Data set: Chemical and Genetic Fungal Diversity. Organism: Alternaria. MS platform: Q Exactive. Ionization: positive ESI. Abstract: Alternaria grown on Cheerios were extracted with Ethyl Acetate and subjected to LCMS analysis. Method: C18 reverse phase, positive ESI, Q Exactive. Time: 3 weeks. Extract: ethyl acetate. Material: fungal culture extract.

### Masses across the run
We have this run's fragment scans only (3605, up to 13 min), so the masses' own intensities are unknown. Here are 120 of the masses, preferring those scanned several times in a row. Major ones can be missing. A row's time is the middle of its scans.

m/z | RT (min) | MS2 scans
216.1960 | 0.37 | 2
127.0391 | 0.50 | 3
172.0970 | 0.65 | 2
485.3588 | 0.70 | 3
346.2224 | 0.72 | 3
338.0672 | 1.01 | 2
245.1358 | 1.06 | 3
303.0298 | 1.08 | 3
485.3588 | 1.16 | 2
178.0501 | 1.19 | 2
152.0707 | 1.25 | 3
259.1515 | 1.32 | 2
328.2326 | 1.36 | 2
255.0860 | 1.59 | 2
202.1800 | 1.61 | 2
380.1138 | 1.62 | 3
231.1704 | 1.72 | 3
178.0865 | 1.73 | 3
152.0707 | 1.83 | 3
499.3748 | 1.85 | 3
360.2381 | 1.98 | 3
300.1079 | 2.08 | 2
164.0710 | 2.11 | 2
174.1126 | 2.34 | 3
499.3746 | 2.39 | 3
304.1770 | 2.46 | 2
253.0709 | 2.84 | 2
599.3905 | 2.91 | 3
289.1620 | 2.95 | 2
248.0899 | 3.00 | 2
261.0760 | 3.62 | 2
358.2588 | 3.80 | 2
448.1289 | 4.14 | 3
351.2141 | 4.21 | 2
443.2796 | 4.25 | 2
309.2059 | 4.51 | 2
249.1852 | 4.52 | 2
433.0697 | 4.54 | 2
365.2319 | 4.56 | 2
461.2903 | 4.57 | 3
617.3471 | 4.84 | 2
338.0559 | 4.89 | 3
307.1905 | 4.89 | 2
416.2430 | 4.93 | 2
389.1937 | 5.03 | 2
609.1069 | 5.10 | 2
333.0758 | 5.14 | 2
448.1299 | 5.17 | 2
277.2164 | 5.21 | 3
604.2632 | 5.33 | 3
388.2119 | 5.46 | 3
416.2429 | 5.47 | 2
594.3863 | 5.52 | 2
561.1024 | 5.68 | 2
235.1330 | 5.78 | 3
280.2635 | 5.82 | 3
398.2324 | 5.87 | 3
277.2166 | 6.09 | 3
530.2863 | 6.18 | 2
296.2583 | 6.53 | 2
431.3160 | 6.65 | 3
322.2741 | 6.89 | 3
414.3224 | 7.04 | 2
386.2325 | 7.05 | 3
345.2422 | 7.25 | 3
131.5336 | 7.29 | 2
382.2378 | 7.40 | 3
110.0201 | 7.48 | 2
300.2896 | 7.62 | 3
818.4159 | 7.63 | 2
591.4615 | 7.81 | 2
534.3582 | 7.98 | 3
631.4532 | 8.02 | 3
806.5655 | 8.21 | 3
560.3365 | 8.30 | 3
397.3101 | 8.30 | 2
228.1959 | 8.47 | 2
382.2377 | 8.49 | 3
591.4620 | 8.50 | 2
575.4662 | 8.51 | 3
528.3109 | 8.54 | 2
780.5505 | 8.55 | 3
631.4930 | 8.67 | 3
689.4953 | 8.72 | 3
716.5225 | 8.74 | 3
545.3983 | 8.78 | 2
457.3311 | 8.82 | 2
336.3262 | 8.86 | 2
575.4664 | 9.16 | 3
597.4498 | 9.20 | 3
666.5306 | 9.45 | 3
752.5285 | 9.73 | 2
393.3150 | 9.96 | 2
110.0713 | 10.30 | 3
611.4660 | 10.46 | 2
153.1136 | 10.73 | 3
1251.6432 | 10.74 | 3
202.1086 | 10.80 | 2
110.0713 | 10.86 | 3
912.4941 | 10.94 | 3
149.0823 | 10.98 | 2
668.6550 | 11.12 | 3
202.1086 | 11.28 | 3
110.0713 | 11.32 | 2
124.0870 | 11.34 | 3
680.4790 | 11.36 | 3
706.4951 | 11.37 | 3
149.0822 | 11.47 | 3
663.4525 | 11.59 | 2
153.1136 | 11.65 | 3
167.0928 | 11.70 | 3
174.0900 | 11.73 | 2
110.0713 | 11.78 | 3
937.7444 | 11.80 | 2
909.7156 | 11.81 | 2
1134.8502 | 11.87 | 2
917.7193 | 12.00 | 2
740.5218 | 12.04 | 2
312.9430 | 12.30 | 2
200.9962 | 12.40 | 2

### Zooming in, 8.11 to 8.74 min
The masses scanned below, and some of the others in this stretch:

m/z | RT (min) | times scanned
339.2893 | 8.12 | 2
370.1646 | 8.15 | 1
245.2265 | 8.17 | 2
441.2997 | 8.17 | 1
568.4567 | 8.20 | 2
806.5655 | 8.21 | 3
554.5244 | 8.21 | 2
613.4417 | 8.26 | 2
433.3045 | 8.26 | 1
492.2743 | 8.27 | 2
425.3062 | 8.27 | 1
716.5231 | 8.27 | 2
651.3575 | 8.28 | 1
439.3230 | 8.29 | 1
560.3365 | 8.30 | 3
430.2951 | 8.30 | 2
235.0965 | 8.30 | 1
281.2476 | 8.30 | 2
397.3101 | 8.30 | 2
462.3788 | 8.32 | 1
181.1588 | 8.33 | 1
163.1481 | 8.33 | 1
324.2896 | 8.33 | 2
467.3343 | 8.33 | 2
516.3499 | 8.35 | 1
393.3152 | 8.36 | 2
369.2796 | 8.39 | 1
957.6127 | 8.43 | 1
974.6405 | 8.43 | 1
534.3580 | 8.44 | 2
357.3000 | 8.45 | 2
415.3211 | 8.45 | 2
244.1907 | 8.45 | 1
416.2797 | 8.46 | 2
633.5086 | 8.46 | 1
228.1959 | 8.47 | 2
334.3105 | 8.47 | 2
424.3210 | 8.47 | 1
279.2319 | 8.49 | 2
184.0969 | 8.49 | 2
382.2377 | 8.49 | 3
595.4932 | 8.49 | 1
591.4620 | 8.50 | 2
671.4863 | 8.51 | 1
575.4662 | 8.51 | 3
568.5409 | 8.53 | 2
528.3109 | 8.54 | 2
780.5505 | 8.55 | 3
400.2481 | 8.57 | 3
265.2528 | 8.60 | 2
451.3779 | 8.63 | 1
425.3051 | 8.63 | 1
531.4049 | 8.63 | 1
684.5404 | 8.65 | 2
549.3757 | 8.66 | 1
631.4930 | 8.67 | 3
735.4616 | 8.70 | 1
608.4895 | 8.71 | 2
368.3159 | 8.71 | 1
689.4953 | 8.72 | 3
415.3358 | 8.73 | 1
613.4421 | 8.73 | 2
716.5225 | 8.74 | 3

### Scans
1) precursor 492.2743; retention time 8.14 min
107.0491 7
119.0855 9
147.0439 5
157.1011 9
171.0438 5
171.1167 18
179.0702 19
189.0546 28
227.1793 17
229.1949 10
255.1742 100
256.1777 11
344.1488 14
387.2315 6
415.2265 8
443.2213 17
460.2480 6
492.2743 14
Tentative composition C30H38NO5+. Estimated probability 0.59.
Assigned peaks:
  107.0491 C7H7O+
  119.0855 C9H11+
  147.0439 C9H7O2+
  157.1011 C12H13+
  171.0438 C11H7O2+
  171.1167 C13H15+
  179.0702 C10H11O3+
  189.0546 C11H9O3+
  227.1793 C17H23+
  229.1949 C17H25+
  255.1742 C18H23O+
  344.1488 C19H22NO5+
  387.2315 C27H31O2+
  415.2265 C28H31O3+ (loss of C2H7NO2)
  443.2213 C29H31O4+
  460.2480 C29H34NO4+ (loss of CH4O)
  492.2743 C30H38NO5+ (precursor)

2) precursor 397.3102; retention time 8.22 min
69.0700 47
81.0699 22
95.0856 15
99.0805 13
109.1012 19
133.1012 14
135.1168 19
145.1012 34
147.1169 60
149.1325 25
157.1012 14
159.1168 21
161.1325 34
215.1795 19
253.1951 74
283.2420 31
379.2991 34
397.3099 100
The ion is C27H41O2+. Estimated probability 1.00.
Assigned peaks:
  69.0700 C5H9+
  81.0699 C6H9+
  95.0856 C7H11+
  99.0805 C6H11O+
  109.1012 C8H13+
  133.1012 C10H13+
  135.1168 C10H15+
  145.1012 C11H13+
  147.1169 C11H15+
  149.1325 C11H17+
  157.1012 C12H13+
  159.1168 C12H15+
  161.1325 C12H17+
  215.1795 C16H23+
  253.1951 C19H25+
  283.2420 C21H31+
  379.2991 C27H39O+ (loss of H2O)
  397.3099 C27H41O2+ (precursor)

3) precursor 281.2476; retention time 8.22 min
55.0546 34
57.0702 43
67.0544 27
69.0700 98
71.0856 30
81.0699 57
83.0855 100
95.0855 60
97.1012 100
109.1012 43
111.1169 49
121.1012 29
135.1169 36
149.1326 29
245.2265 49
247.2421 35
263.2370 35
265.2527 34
The ion is C18H33O2+. Estimated probability 1.00. Class: Fatty Acyls.
Assigned peaks:
  55.0546 C4H7+
  57.0702 C4H9+
  67.0544 C5H7+
  69.0700 C5H9+
  71.0856 C5H11+
  81.0699 C6H9+
  83.0855 C6H11+
  95.0855 C7H11+
  97.1012 C7H13+
  109.1012 C8H13+
  111.1169 C8H15+
  135.1169 C10H15+
  149.1326 C11H17+
  245.2265 C18H29+ (loss of 2 H2O)
  263.2370 C18H31O+ (loss of H2O)

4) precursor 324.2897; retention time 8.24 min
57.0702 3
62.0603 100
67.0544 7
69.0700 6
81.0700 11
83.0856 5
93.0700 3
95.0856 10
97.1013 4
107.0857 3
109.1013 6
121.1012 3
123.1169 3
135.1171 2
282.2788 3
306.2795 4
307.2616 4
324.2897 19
Lipid NAE 18:2 (C20H37NO2, [M+H]+); chains and positions are not fixed. Estimated probability 0.97.
Assigned peaks:
  62.0603 C2H8NO+
  67.0544 C5H7+
  69.0700 C5H9+
  81.0700 C6H9+
  83.0856 C6H11+
  95.0856 C7H11+
  109.1013 C8H13+
  306.2795 C20H36NO+ (loss of H2O)
  324.2897 C20H38NO2+ (precursor)

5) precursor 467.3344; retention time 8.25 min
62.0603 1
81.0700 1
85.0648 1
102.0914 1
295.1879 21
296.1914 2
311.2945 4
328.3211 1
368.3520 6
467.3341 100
C25H48NaO6+; most likely C25H48O6 as [M+Na]+. No structure assigned. Estimated probability 0.96.
Assigned peaks:
  295.1879 C15H28NaO4+
  311.2945 C20H39O2+
  467.3341 C25H48NaO6+ (precursor)
Chance of each structure for C25H48O6 [M+Na]+:
  CCCCCCCCCC(=O)OCC(CO)(CO)COC(=O)CCCCCCCCC, p=22%
  something else, p=78%

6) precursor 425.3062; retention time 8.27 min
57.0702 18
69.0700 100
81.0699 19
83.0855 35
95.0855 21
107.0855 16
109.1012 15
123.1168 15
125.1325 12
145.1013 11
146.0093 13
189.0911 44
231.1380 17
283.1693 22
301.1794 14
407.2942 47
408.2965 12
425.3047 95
The ion is C28H41O3+. Estimated probability 1.00.
Assigned peaks:
  57.0702 C4H9+
  69.0700 C5H9+
  81.0699 C6H9+
  83.0855 C6H11+
  95.0855 C7H11+
  107.0855 C8H11+
  109.1012 C8H13+
  123.1168 C9H15+
  125.1325 C9H17+
  145.1013 C11H13+
  189.0911 C12H13O2+
  231.1380 C15H19O2+
  283.1693 C19H23O2+
  301.1794 C19H25O3+
  407.2942 C28H39O2+ (loss of H2O)
  425.3047 C28H41O3+ (precursor)

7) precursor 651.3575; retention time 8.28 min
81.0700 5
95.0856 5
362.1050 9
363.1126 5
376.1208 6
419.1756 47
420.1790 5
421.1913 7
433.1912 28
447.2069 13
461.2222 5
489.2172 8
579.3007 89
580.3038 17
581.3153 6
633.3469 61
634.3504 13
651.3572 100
Losses from the precursor: H2O to 633.3469. Formula candidates: C31H55O14+ 0.88. If right, neutral C31H54O14, [M+H]+. Assuming C31H55O14+: assigned ions: 633.3469 C31H53O13+, 581.3153 C27H49O13+, 579.3007 C27H47O13+, 489.2172 C19H37O14+, 461.2222 C18H37O13+, 447.2069 C17H35O13+, 433.1912 C16H33O13+, 421.1913 C15H33O13+, 419.1756 C15H31O13+, 363.1126 C11H23O13+, 95.0856 C7H11+, 81.0700 C6H9+.

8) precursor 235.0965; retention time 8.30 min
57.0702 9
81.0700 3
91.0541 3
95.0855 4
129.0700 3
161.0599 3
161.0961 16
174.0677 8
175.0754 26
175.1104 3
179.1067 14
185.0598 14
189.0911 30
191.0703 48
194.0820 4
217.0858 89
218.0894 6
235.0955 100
C13H15O4+; most likely C13H14O4 as [M+H]+. No structure assigned. Estimated probability 0.84.
Assigned peaks:
  57.0702 C4H9+
  95.0855 C7H11+
  161.0961 C11H13O+ (loss of C2H2O3)
  175.0754 C11H11O2+ (loss of C2H4O2)
  179.1067 C11H15O2+ (loss of C2O2)
  185.0598 C12H9O2+
  189.0911 C12H13O2+ (loss of CH2O2)
  191.0703 C11H11O3+ (loss of C2H4O)
  217.0858 C13H13O3+ (loss of H2O)
  235.0955 C13H15O4+ (precursor)

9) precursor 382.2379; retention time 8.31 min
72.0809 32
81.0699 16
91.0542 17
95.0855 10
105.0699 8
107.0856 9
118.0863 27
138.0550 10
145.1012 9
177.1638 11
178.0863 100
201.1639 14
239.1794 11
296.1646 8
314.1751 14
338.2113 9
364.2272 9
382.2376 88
The ion is C24H32NO3+. Estimated probability 0.94.
Assigned peaks:
  72.0809 C4H10N+
  81.0699 C6H9+
  91.0542 C7H7+
  95.0855 C7H11+
  105.0699 C8H9+
  107.0856 C8H11+
  118.0863 C5H12NO2+
  138.0550 C7H8NO2+
  145.1012 C11H13+
  177.1638 C13H21+
  178.0863 C10H12NO2+
  201.1639 C15H21+
  239.1794 C18H23+
  296.1646 C19H22NO2+ (loss of C5H10O)
  314.1751 C19H24NO3+ (loss of C5H8)
  338.2113 C22H28NO2+ (loss of C2H4O)
  364.2272 C24H30NO2+ (loss of H2O)
  382.2376 C24H32NO3+ (precursor)
Chance of each structure for C24H33NO4 [M+H-H2O]+:
  CC=CC=CC1C=CC2CC(C)CCC2C1(C)C(O)=C1C(=O)C(CO)N(C)C1=O, p=11%
  Altersetin, CC=CC=CC1C=CC2CC(C)CCC2C1(C)C(O)=C1C(=O)NC(C(C)O)C1=O, p=8%
  something else, p=81%

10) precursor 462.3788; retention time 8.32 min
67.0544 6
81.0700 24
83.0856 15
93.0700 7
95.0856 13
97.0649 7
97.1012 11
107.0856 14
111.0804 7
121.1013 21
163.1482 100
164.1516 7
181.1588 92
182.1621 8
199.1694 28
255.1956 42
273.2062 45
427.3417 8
Comes out with scan 5, and together they fit one molecule, C25H48O6, as [M+Na]+ there and [M+NH4]+ here. So this ion is probably C25H52NO6+.
Assigned peaks:
  67.0544 C5H7+
  81.0700 C6H9+
  83.0856 C6H11+
  93.0700 C7H9+
  95.0856 C7H11+
  97.0649 C6H9O+
  97.1012 C7H13+
  107.0856 C8H11+
  111.0804 C7H11O+
  163.1482 C12H19+
  181.1588 C12H21O+
  199.1694 C12H23O2+
  273.2062 C15H29O4+
  427.3417 C25H47O5+ (loss of H2O + NH3)

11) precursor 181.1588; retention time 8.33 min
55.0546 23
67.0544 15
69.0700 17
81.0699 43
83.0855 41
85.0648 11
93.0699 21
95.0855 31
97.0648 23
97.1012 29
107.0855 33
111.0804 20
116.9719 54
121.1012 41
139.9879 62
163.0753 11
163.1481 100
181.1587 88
The ion is C12H21O+. Estimated probability 1.00.
Assigned peaks:
  55.0546 C4H7+
  67.0544 C5H7+
  69.0700 C5H9+
  81.0699 C6H9+
  83.0855 C6H11+ (loss of C6H10O)
  85.0648 C5H9O+ (loss of C7H12)
  93.0699 C7H9+ (loss of C5H12O)
  95.0855 C7H11+ (loss of C5H10O)
  97.0648 C6H9O+ (loss of C6H12)
  97.1012 C7H13+ (loss of C5H8O)
  107.0855 C8H11+ (loss of C4H10O)
  111.0804 C7H11O+ (loss of C5H10)
  163.1481 C12H19+ (loss of H2O)
  181.1587 C12H21O+ (precursor)

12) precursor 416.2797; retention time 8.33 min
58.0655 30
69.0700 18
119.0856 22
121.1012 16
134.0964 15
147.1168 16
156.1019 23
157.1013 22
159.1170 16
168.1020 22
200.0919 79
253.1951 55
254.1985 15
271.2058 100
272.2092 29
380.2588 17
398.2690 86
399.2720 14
C25H38NO4+; most likely C25H37NO4 as [M+H]+. No structure assigned. Estimated probability 0.98.
Assigned peaks:
  58.0655 C3H8N+
  69.0700 C5H9+
  119.0856 C9H11+
  134.0964 C9H12N+
  147.1168 C11H15+
  156.1019 C8H14NO2+
  157.1013 C12H13+
  159.1170 C12H15+
  168.1020 C9H14NO2+
  200.0919 C9H14NO4+
  253.1951 C19H25+
  271.2058 C19H27O+
  380.2588 C25H34NO2+ (loss of 2 H2O)
  398.2690 C25H36NO3+ (loss of H2O)
Chance of each structure for C25H37NO4 [M+H]+:
  CC1CC(C)C2C(C=CC(C3(C)OC3C)C2C(=O)C2=C(O)C(C(C)C)N(C)C2=O)C1, p=35%
  something else, p=65%

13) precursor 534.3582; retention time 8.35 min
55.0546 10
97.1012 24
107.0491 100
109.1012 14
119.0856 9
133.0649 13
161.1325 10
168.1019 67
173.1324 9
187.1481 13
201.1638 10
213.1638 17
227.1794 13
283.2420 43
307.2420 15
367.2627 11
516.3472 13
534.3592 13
Level 4: C34H48NO4+.
Assigned peaks:
  55.0546 C4H7+
  97.1012 C7H13+
  107.0491 C7H7O+
  109.1012 C8H13+
  119.0856 C9H11+
  133.0649 C9H9O+
  161.1325 C12H17+
  168.1019 C9H14NO2+
  173.1324 C13H17+
  187.1481 C14H19+
  201.1638 C15H21+
  213.1638 C16H21+
  227.1794 C17H23+
  283.2420 C21H31+
  307.2420 C23H31+
  367.2627 C25H35O2+
  516.3472 C34H46NO3+ (loss of H2O)
  534.3592 C34H48NO4+ (precursor)

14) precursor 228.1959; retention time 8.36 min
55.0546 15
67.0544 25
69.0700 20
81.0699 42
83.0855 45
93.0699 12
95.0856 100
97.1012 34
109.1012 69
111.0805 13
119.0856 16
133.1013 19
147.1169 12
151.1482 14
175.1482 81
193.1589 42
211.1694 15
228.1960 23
The ion is C13H26NO2+. Estimated probability 1.00.
Assigned peaks:
  55.0546 C4H7+
  67.0544 C5H7+
  69.0700 C5H9+
  81.0699 C6H9+
  83.0855 C6H11+
  93.0699 C7H9+
  95.0856 C7H11+
  97.1012 C7H13+
  109.1012 C8H13+
  111.0805 C7H11O+
  119.0856 C9H11+
  133.1013 C10H13+
  147.1169 C11H15+
  151.1482 C11H19+ (loss of C2H7NO2)
  175.1482 C13H19+ (loss of 2 H2O + NH3)
  193.1589 C13H21O+ (loss of H2O + NH3)
  211.1694 C13H23O2+ (loss of NH3)
  228.1960 C13H26NO2+ (precursor)

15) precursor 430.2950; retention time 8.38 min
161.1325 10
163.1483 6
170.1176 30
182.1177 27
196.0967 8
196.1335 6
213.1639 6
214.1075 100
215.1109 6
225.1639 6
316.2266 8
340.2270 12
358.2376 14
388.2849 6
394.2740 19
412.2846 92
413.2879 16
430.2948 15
C26H39NO4, [M+H]+, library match (level 2). SMILES CCC(C)c1c(O)c(C(=O)C2C3C(C)CC(C)CC3C=CC2C2(C)OC2C)c(O)n1C.
Assigned peaks:
  161.1325 C12H17+
  163.1483 C12H19+
  170.1176 C9H16NO2+ (piece *c1c(O)c(C(C)CC)n(C)c1O)
  182.1177 C10H16NO2+
  196.0967 C10H14NO3+ (piece *C(=O)c1c(O)c(C(C)CC)n(C)c1O)
  196.1335 C11H18NO2+
  213.1639 C16H21+
  214.1075 C10H16NO4+
  225.1639 C17H21+
  316.2266 C20H30NO2+
  340.2270 C22H30NO2+ (loss of C4H10O2)
  358.2376 C22H32NO3+ (piece *C1C=CC2CC(C)CC(C)C2C1C(=O)c1c(O)c(C(C)CC)n(C)c1O)
  388.2849 C24H38NO3+ (loss of C2H2O)
  394.2740 C26H36NO2+ (loss of 2 H2O)
  412.2846 C26H38NO3+ (loss of H2O)
  430.2948 C26H40NO4+ (precursor)

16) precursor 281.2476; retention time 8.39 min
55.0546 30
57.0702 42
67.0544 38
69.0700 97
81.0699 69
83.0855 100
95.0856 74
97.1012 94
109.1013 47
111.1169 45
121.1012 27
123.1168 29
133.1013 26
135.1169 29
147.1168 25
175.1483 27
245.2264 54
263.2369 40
The ion is C18H33O2+. Estimated probability 1.00.
Assigned peaks:
  55.0546 C4H7+
  57.0702 C4H9+
  67.0544 C5H7+
  69.0700 C5H9+
  81.0699 C6H9+
  83.0855 C6H11+
  95.0856 C7H11+
  97.1012 C7H13+
  109.1013 C8H13+
  111.1169 C8H15+
  123.1168 C9H15+
  133.1013 C10H13+
  135.1169 C10H15+
  147.1168 C11H15+
  245.2264 C18H29+ (loss of 2 H2O)
  263.2369 C18H31O+ (loss of H2O)

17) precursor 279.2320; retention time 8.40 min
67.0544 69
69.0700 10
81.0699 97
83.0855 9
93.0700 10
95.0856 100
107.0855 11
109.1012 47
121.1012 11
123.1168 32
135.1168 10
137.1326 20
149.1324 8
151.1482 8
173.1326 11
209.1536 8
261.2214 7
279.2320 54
The ion is C18H31O2+. Estimated probability 1.00. Class: Fatty Acyls.
Assigned peaks:
  67.0544 C5H7+
  69.0700 C5H9+
  81.0699 C6H9+
  83.0855 C6H11+
  93.0700 C7H9+
  95.0856 C7H11+
  107.0855 C8H11+
  109.1012 C8H13+
  123.1168 C9H15+
  135.1168 C10H15+
  137.1326 C10H17+
  149.1324 C11H17+
  151.1482 C11H19+
  209.1536 C13H21O2+ (loss of C5H10)
  261.2214 C18H29O+ (loss of H2O)
  279.2320 C18H31O2+ (precursor)

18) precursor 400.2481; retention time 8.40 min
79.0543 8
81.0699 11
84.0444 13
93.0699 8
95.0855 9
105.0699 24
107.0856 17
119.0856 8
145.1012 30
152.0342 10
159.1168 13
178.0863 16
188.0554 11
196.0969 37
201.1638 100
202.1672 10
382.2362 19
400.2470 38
C24H33NO4, [M+H]+: Altersetin or an isomer (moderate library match). CC=CC=CC1C=CC2CC(C)CCC2C1(C)C(O)=C1C(=O)C(C(C)O)N=C1O The spectrum does not separate it from CC=CC=CC1C=CC2CC(C)CCC2C1(C)C(=O)c1c(O)[nH]c(C(C)O)c1O.
Assigned peaks:
  79.0543 C6H7+
  81.0699 C6H9+
  84.0444 C4H6NO+
  93.0699 C7H9+
  95.0855 C7H11+
  105.0699 C8H9+
  107.0856 C8H11+
  119.0856 C9H11+
  145.1012 C11H13+
  152.0342 C7H6NO3+
  159.1168 C12H15+
  178.0863 C10H12NO2+
  196.0969 C10H14NO3+
  201.1638 C15H21+
  400.2470 C24H34NO4+ (precursor)

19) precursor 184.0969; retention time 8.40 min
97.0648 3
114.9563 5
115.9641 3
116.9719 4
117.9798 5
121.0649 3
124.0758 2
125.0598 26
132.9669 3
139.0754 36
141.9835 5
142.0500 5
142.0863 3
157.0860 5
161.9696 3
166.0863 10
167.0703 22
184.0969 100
The ion is C9H14NO3+. Estimated probability 0.99.
Assigned peaks:
  97.0648 C6H9O+ (loss of C3H5NO2)
  121.0649 C8H9O+ (loss of CH5NO2)
  124.0758 C7H10NO+ (loss of C2H4O2)
  125.0598 C7H9O2+ (loss of C2H5NO)
  139.0754 C8H11O2+ (loss of CH3NO)
  142.0500 C6H8NO3+ (loss of C3H6)
  142.0863 C7H12NO2+ (loss of C2H2O)
  157.0860 C8H13O3+ (loss of HCN)
  166.0863 C9H12NO2+ (loss of H2O)
  167.0703 C9H11O3+ (loss of NH3)
  184.0969 C9H14NO3+ (precursor)
Chance of each structure for C9H13NO3 [M+H]+:
  3-Aipta, CC(=O)C1=C(O)C(C(C)C)NC1=O, p=10%
  something else, p=90%

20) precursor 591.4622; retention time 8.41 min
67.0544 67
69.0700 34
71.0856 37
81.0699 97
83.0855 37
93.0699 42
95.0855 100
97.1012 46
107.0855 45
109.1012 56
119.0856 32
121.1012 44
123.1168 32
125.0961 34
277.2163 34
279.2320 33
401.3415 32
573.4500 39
Level 3: related to the [M+H]+ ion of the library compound, CC(=O)OC(C)(C)C1CCC(C)(C2CCC3(C)C2CCC2C4(C)CCC(O)C(C)(C)C4CCC23C)O1, with +C4H8O2 (+88.0524 Da). So [M+H]+ of C36H62O6. The formula is firmer than the structure.
Assigned peaks:
  67.0544 C5H7+
  69.0700 C5H9+
  81.0699 C6H9+
  83.0855 C6H11+
  93.0699 C7H9+
  95.0855 C7H11+
  97.1012 C7H13+
  107.0855 C8H11+
  109.1012 C8H13+
  119.0856 C9H11+
  123.1168 C9H15+
  277.2163 C18H29O2+
  279.2320 C18H31O2+
  573.4500 C36H61O5+ (loss of H2O)

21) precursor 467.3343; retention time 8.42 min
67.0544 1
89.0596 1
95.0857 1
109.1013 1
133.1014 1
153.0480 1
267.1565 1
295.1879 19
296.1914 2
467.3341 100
C25H48NaO6+; most likely C25H48O6 as [M+Na]+. No structure assigned. Estimated probability 0.99.
Assigned peaks:
  109.1013 C8H13+
  133.1014 C10H13+
  267.1565 C13H24NaO4+
  295.1879 C15H28NaO4+
  467.3341 C25H48NaO6+ (precursor)

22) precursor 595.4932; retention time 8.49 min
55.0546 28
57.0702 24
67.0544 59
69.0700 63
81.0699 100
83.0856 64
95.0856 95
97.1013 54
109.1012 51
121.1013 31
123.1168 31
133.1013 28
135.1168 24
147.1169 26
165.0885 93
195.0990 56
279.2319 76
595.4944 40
C36H67O6+; most likely C36H66O6 as [M+H]+. No structure assigned. Estimated probability 0.77.
Assigned peaks:
  55.0546 C4H7+
  57.0702 C4H9+
  67.0544 C5H7+
  69.0700 C5H9+
  81.0699 C6H9+
  83.0856 C6H11+
  95.0856 C7H11+
  97.1013 C7H13+
  109.1012 C8H13+
  123.1168 C9H15+
  133.1013 C10H13+
  135.1168 C10H15+
  147.1169 C11H15+
  279.2319 C18H31O2+
  595.4944 C36H67O6+ (precursor)

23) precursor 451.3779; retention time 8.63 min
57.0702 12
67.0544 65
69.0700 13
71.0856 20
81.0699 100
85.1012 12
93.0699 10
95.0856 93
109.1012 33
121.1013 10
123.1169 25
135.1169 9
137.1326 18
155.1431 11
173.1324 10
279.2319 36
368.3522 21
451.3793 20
The ion is C28H51O4+. Estimated probability 0.99.
Assigned peaks:
  57.0702 C4H9+
  67.0544 C5H7+
  69.0700 C5H9+
  71.0856 C5H11+
  81.0699 C6H9+
  85.1012 C6H13+
  93.0699 C7H9+
  95.0856 C7H11+
  109.1012 C8H13+
  123.1169 C9H15+
  135.1169 C10H15+
  137.1326 C10H17+
  155.1431 C10H19O+
  173.1324 C13H17+
  279.2319 C18H31O2+
  451.3793 C28H51O4+ (precursor)

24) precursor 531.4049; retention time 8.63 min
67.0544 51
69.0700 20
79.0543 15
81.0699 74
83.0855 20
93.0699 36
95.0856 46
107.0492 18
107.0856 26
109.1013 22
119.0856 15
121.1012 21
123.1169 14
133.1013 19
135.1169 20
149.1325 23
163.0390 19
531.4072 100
The ion is C33H55O5+. Estimated probability 0.99.
Assigned peaks:
  67.0544 C5H7+
  69.0700 C5H9+
  79.0543 C6H7+
  81.0699 C6H9+
  83.0855 C6H11+
  93.0699 C7H9+
  95.0856 C7H11+
  107.0492 C7H7O+
  107.0856 C8H11+
  109.1013 C8H13+
  119.0856 C9H11+
  123.1169 C9H15+
  133.1013 C10H13+
  135.1169 C10H15+
  149.1325 C11H17+
  163.0390 C9H7O3+
  531.4072 C33H55O5+ (precursor)

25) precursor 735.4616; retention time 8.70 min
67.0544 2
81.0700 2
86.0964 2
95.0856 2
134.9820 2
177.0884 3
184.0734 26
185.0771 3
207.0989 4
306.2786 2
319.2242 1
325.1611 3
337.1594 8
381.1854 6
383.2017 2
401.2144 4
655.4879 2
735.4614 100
Small ions: 95.0856 C7H11+, 86.0964 C5H12N+, 81.0700 C6H9+, 67.0544 C5H7+.

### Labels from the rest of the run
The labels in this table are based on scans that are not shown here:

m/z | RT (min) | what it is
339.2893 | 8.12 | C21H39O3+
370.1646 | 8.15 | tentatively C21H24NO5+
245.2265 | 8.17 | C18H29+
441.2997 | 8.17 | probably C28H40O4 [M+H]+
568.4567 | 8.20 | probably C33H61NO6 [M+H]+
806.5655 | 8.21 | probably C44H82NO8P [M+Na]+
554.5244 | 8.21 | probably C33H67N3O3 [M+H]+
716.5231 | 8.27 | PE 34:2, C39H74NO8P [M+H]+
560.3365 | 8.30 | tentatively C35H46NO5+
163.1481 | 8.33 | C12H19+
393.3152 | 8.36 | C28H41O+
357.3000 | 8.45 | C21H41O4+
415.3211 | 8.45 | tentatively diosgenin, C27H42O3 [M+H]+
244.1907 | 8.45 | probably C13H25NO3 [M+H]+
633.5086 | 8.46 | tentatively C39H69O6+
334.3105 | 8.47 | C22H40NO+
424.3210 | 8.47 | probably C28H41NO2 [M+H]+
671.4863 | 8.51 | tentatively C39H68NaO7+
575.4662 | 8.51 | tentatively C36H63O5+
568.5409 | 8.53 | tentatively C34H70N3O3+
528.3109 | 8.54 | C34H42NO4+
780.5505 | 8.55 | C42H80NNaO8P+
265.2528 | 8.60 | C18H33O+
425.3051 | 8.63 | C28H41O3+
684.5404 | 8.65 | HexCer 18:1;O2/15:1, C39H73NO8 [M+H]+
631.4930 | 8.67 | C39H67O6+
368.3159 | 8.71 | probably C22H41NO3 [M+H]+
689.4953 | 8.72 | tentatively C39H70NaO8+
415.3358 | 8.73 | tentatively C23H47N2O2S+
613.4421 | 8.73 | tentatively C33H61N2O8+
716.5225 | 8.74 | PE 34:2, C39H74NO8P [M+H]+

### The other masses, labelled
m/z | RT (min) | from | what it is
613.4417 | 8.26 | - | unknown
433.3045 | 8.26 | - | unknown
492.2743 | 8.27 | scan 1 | tentatively C30H38NO5+
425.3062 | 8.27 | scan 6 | C28H41O3+
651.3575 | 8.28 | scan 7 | unknown
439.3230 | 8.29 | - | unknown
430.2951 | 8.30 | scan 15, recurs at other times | putatively CCC(C)c1c(O)c(C(=O)C2C3C(C)CC(C)CC3C=CC2C2(C)OC2C)c(O)n1C, C26H39NO4 [M+H]+ (perhaps background, or a peak's tail)
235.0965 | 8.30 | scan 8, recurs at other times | probably C13H14O4 [M+H]+ (perhaps background, or a peak's tail)
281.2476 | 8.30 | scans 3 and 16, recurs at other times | C18H33O2+ (perhaps background, or a peak's tail)
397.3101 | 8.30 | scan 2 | C27H41O2+
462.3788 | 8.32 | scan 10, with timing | probably [M+NH4]+ of the molecule that gives 467.3343 (C25H48O6)
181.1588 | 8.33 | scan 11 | C12H21O+
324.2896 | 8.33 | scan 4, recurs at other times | NAE 18:2, C20H37NO2 [M+H]+ (perhaps background, or a peak's tail)
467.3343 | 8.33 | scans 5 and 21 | probably C25H48O6 [M+Na]+
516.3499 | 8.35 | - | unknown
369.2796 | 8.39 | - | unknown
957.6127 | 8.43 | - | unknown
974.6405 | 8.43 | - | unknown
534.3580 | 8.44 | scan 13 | C34H48NO4+
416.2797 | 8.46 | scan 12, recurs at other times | probably C25H37NO4 [M+H]+ (perhaps background, or a peak's tail)
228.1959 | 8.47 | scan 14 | C13H26NO2+
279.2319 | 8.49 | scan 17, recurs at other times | C18H31O2+ (perhaps background, or a peak's tail)
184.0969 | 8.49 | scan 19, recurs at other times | C9H14NO3+ (perhaps background, or a peak's tail)
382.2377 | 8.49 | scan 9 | C24H32NO3+
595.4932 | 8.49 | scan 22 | probably C36H66O6 [M+H]+
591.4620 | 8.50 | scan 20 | probably C36H62O6 [M+H]+
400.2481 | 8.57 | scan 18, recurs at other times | tentatively Altersetin or an isomer, C24H33NO4 [M+H]+ (perhaps background, or a peak's tail)
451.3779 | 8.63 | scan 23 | C28H51O4+
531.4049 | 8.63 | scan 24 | C33H55O5+
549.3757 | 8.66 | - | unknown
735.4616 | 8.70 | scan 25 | unknown
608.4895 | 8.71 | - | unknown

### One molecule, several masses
- At 8.33 min, 2 masses probably come from one molecule, C25H48O6: 467.3343 [M+Na]+ and 462.3788 [M+NH4]+.